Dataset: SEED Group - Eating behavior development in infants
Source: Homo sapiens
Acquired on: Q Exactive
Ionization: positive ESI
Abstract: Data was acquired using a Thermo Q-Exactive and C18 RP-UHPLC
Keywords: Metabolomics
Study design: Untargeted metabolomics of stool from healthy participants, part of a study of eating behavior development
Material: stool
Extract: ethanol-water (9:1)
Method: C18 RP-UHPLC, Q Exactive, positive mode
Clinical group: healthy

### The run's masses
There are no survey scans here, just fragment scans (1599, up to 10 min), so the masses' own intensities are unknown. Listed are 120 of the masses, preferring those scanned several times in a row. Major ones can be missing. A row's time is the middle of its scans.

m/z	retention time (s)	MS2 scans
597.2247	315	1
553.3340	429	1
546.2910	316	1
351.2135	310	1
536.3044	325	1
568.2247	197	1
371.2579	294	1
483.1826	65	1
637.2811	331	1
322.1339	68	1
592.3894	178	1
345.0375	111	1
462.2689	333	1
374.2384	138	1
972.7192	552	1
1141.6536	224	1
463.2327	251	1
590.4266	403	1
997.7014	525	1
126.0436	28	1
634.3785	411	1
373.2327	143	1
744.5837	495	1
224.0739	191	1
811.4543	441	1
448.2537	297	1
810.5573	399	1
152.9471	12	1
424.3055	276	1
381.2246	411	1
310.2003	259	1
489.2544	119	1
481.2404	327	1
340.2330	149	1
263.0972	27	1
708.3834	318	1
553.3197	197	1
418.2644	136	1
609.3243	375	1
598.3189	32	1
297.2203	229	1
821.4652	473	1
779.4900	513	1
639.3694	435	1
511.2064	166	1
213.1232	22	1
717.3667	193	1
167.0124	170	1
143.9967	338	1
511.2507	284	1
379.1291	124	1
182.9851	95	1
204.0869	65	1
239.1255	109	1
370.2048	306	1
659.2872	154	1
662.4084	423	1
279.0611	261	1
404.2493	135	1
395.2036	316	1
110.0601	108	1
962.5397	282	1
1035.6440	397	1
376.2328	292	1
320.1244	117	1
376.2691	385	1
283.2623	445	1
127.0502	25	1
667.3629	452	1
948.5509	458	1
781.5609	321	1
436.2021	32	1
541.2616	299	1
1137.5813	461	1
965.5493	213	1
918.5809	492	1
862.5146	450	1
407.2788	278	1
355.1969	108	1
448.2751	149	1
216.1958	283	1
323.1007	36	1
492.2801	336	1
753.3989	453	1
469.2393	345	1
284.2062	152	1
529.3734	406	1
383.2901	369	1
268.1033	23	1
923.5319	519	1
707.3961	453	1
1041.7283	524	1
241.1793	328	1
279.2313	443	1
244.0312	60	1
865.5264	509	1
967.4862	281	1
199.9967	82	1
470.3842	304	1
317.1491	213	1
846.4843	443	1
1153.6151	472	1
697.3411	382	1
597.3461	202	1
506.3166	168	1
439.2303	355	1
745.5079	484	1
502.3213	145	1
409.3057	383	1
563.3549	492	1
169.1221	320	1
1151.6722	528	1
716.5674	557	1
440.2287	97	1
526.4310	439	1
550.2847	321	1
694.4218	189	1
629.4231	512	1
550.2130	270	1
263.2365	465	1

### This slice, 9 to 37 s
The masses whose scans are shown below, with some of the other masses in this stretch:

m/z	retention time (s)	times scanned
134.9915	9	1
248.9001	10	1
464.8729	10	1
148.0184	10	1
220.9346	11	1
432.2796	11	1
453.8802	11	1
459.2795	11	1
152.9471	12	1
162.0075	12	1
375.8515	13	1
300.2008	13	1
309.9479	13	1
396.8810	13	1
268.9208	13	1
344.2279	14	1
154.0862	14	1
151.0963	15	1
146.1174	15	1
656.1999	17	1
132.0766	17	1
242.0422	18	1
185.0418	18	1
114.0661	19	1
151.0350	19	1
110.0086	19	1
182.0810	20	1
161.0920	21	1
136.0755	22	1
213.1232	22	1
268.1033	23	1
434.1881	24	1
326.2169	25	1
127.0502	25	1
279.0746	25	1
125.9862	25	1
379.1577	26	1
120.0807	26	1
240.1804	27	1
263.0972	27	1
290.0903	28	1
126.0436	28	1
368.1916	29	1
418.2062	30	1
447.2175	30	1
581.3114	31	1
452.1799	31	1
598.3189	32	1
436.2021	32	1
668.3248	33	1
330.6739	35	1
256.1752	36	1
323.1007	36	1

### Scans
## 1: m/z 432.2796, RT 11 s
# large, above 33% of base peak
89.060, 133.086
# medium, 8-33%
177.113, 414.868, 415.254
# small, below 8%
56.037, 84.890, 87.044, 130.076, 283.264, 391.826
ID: [M+NH4]+ of C18H38O10, probably Nonaethylene glycol, OCCOCCOCCOCCOCCOCCOCCOCCOCCO. (p = 0.87). Likely class: Organooxygen compounds.
Possible structures for C18H38O10 [M+NH4]+ (probability):
  Nonaethylene glycol, OCCOCCOCCOCCOCCOCCOCCOCCOCCO: 87%
  other: 13%
Annotated peaks:
  89.060 C4H9O2+ (piece *CCOCCO)
  177.113 C8H17O4+ (piece *CCOCCOCCOCCO)
  415.254 C18H39O10+

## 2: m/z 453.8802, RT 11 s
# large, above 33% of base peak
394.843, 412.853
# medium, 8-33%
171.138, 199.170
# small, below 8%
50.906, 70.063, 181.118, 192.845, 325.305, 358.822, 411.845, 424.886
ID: Likely inorganic or metal-containing ion. (p = 0.80)

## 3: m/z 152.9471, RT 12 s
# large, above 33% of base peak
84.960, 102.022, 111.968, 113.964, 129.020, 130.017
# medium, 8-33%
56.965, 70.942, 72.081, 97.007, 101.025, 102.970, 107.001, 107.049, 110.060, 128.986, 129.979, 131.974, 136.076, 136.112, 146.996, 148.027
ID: No confident match or formula.

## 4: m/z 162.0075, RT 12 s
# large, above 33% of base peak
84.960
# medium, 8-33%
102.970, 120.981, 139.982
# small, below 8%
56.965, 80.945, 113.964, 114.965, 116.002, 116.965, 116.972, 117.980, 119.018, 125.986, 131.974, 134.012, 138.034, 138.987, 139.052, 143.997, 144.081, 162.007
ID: Likely metal adduct ion. (p = 0.64)

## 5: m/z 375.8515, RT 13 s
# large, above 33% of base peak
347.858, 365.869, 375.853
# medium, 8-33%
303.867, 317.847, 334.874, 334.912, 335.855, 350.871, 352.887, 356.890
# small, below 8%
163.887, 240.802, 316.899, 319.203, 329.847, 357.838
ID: Likely inorganic or metal-containing ion. (p = 0.80)

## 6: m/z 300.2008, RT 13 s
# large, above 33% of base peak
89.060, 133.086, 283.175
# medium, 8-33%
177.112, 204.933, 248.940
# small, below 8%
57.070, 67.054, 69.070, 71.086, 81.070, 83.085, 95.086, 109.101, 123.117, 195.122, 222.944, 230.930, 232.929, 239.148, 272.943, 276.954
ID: [M+NH4]+ of C12H26O7, probably Hexaethylene glycol, OCCOCCOCCOCCOCCOCCO. (p = 0.90). Likely class: Organooxygen compounds.
Possible structures for C12H26O7 [M+NH4]+ (probability):
  Hexaethylene glycol, OCCOCCOCCOCCOCCOCCO: 90%
  other: 10%
Annotated peaks:
  57.070 C4H9+
  81.070 C6H9+
  89.060 C4H9O2+ (piece *CCOCCO)
  95.086 C7H11+
  239.148 C10H23O6+ (piece *OCCOCCOCCOCCOCCO)
  283.175 C12H27O7+

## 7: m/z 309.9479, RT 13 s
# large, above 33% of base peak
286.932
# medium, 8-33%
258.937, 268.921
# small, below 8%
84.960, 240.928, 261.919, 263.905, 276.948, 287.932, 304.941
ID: Likely inorganic or metal-containing ion. (p = 0.80)

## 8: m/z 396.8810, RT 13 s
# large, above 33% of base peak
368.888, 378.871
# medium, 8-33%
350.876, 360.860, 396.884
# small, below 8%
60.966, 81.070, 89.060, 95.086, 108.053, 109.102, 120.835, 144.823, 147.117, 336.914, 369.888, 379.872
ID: Likely inorganic or metal-containing ion. (p = 0.80)

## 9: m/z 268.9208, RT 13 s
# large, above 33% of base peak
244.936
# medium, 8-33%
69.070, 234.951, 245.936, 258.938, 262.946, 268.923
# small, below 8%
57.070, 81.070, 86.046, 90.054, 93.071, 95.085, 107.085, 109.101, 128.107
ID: Likely inorganic or metal-containing ion. (p = 0.80)

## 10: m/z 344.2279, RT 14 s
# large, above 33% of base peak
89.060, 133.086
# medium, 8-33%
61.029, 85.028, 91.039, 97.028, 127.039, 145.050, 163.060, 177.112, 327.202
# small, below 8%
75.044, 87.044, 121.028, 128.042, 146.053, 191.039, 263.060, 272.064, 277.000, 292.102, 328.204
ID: [M+NH4]+ of C14H30O8, probably heptaethylene glycol, OCCOCCOCCOCCOCCOCCOCCO. (p = 0.78). Likely class: Organooxygen compounds.
Possible structures for C14H30O8 [M+NH4]+ (probability):
  heptaethylene glycol, OCCOCCOCCOCCOCCOCCOCCO: 78%
  other: 22%
Annotated peaks:
  61.029 C2H5O2+
  85.028 C4H5O2+
  89.060 C4H9O2+ (piece *CCOCCO)
  91.039 C3H7O3+
  97.028 C5H5O2+
  127.039 C6H7O3+
  145.050 C6H9O4+
  163.060 C6H11O5+
  177.112 C8H17O4+ (piece *CCOCCOCCOCCO)
  327.202 C14H31O8+

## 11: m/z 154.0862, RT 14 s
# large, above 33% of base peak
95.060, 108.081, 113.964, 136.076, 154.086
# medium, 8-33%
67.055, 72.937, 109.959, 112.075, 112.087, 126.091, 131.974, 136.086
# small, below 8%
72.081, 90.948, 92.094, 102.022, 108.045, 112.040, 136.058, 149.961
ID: Tentative composition C8H12NO2+.

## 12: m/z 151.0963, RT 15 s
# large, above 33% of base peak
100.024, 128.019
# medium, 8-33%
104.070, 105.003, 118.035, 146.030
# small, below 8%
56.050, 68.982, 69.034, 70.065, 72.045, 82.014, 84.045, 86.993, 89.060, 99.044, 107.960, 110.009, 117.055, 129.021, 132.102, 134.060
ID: Composition C6H15O4+; not identified further. Some main peaks are unassigned, so the spectrum may be mixed.

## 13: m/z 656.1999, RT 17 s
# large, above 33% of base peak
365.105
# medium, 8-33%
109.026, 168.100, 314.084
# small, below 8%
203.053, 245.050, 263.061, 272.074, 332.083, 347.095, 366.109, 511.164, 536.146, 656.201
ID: Glycan 3'-Sialyllactose, CC(=O)NC1C(O)CC(OC2C(O)C(CO)OC(OC3C(CO)OC(O)C(O)C3O)C2O)(C(=O)O)OC1C(O)C(O)CO or a close isomer (C23H39NO19, [M+Na]+). (p = 0.96). Likely class: Organooxygen compounds.
Possible structures for C23H39NO19 [M+Na]+ (probability):
  Glycan 3'-Sialyllactose, CC(=O)NC1C(O)CC(OC2C(O)C(CO)OC(OC3C(CO)OC(O)C(O)C3O)C2O)(C(=O)O)OC1C(O)C(O)CO: 5%
  CC(=O)NC1C(O)CC(OCC2OC(OC(C(O)CO)C(O)C(O)C=O)C(O)C(O)C2O)(C(=O)O)OC1C(O)C(O)CO: 5%
  CC(=O)NC1C(O)CC(OC2C(CO)OC(OC3C(CO)OC(O)C(O)C3O)C(O)C2O)(C(=O)O)OC1C(O)C(O)CO: 4%
  CC(=O)NC1C(O)CC(OC2C(O)C(CO)OC(OCC3OC(O)C(O)C(O)C3O)C2O)(C(=O)O)OC1C(O)C(O)CO: 3%
  other: 83%
Annotated peaks:
  109.026 C4H6NaO2+
  168.100 C7H15NNaO2+
  314.084 C11H17NNaO8+
  365.105 C12H22NaO11+
  656.201 C23H39NNaO19+ (precursor)

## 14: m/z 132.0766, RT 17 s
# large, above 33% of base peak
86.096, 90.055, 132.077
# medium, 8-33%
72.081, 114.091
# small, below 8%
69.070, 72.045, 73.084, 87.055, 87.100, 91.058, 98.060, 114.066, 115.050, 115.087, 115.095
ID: [M+H]+ of C4H9N3O2; best candidate, uncertain: Creatine, CN(CC(=O)O)C(=N)N. (p = 0.67). Likely class: Carboxylic acids and derivatives. This scan alone may not settle the call.
Possible structures for C4H9N3O2 [M+H]+ (probability):
  Creatine, CN(CC(=O)O)C(=N)N: 67%
  other: 33%
Annotated peaks:
  72.045 C3H6NO+
  90.055 C3H8NO2+
  132.077 C4H10N3O2+ (precursor)

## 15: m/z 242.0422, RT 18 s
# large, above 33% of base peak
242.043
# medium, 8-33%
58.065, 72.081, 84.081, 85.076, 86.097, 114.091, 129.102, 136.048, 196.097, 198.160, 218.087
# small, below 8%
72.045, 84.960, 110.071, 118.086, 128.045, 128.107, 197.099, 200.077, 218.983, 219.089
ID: Tentative composition C8H13KNO5+. Another ion of the same compound would help confirm this.

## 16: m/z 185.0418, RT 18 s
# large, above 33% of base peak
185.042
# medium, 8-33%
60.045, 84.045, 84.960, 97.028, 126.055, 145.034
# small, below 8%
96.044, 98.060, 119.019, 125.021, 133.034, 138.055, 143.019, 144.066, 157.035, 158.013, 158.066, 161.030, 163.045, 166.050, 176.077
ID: Composition C6H10NaO5+; not identified further. Another ion of the same compound would help confirm this.

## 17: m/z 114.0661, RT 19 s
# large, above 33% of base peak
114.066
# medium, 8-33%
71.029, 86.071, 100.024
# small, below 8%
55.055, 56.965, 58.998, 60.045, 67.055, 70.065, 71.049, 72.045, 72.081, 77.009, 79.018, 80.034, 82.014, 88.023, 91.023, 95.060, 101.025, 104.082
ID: Tentative composition C4H8N3O+.

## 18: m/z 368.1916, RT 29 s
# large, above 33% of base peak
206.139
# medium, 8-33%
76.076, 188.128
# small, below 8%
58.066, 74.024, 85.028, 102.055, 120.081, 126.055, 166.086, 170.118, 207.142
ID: Composition C15H30NO9+; not identified further. (p = 1.00). Likely class: Fatty Acyls.
Annotated peaks:
  76.076 C3H10NO+
  102.055 C4H8NO2+
  120.081 C8H10N+
  166.086 C9H12NO2+
  170.118 C9H16NO2+
  188.128 C9H18NO3+
  206.139 C9H20NO4+

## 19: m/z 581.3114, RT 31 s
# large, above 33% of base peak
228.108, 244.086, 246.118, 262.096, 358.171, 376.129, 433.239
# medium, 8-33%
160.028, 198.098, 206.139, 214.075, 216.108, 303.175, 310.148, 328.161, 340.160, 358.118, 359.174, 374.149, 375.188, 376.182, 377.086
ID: No annotation.

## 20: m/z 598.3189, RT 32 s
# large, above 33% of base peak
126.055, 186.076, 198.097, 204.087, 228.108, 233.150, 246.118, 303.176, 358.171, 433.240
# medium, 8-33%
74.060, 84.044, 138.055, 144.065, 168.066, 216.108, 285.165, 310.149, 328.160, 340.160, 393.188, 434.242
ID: Low-mass fragments fit 168.066 C8H10NO3+, 144.065 C6H10NO3+, 138.055 C7H8NO2+, 126.055 C6H8NO2+, 84.044 C4H6NO+, 74.060 C3H8NO+.

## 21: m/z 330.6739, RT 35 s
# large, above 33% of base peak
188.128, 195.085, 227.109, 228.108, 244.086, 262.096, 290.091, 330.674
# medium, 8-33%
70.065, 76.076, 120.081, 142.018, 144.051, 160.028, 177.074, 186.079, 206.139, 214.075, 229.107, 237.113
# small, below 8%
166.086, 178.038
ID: Low-mass fragments fit 120.081 C8H10N+, 76.076 C3H10NO+, 70.065 C4H8N+.

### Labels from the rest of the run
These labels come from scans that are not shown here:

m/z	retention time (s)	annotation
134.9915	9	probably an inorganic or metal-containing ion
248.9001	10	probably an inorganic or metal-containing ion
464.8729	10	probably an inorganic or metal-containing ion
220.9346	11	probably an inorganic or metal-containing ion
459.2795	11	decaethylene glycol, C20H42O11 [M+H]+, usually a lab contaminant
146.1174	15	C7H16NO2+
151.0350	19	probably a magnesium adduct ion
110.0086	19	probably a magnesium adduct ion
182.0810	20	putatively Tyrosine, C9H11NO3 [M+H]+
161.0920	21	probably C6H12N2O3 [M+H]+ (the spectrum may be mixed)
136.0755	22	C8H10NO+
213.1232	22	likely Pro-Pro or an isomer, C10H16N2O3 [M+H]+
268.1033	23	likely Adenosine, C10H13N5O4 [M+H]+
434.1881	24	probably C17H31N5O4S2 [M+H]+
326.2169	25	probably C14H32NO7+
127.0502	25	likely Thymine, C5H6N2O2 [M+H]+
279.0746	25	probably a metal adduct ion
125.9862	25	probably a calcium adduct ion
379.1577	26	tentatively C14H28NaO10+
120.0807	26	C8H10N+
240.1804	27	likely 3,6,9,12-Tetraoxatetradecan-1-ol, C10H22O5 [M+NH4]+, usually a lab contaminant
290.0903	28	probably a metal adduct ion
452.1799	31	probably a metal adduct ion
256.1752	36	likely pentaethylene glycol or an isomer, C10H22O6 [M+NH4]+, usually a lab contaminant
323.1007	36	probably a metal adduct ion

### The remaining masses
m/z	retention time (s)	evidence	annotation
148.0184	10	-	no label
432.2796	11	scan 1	likely Nonaethylene glycol, C18H38O10 [M+NH4]+, usually a lab contaminant
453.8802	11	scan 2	probably an inorganic or metal-containing ion
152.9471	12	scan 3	no label
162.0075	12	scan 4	probably a metal adduct ion
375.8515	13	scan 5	probably an inorganic or metal-containing ion
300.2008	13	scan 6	likely Hexaethylene glycol, C12H26O7 [M+NH4]+, usually a lab contaminant
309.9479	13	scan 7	probably an inorganic or metal-containing ion
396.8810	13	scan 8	probably an inorganic or metal-containing ion
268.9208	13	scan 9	probably an inorganic or metal-containing ion
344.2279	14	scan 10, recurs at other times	likely heptaethylene glycol, C14H30O8 [M+NH4]+, usually a lab contaminant (perhaps background, or a peak's tail)
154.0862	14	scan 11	tentatively C8H12NO2+
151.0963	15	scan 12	probably C6H15O4+ (the spectrum may be mixed)
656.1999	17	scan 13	Glycan 3'-Sialyllactose or an isomer, C23H39NO19 [M+Na]+
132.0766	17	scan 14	tentatively Creatine, C4H9N3O2 [M+H]+
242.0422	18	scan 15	tentatively C8H13KNO5+
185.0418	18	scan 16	probably C6H10NaO5+
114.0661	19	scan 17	tentatively C4H8N3O+
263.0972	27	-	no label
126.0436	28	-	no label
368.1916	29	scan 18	C15H30NO9+
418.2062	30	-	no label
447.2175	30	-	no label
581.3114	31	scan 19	no label
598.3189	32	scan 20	no label
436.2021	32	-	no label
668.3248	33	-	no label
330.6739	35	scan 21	no label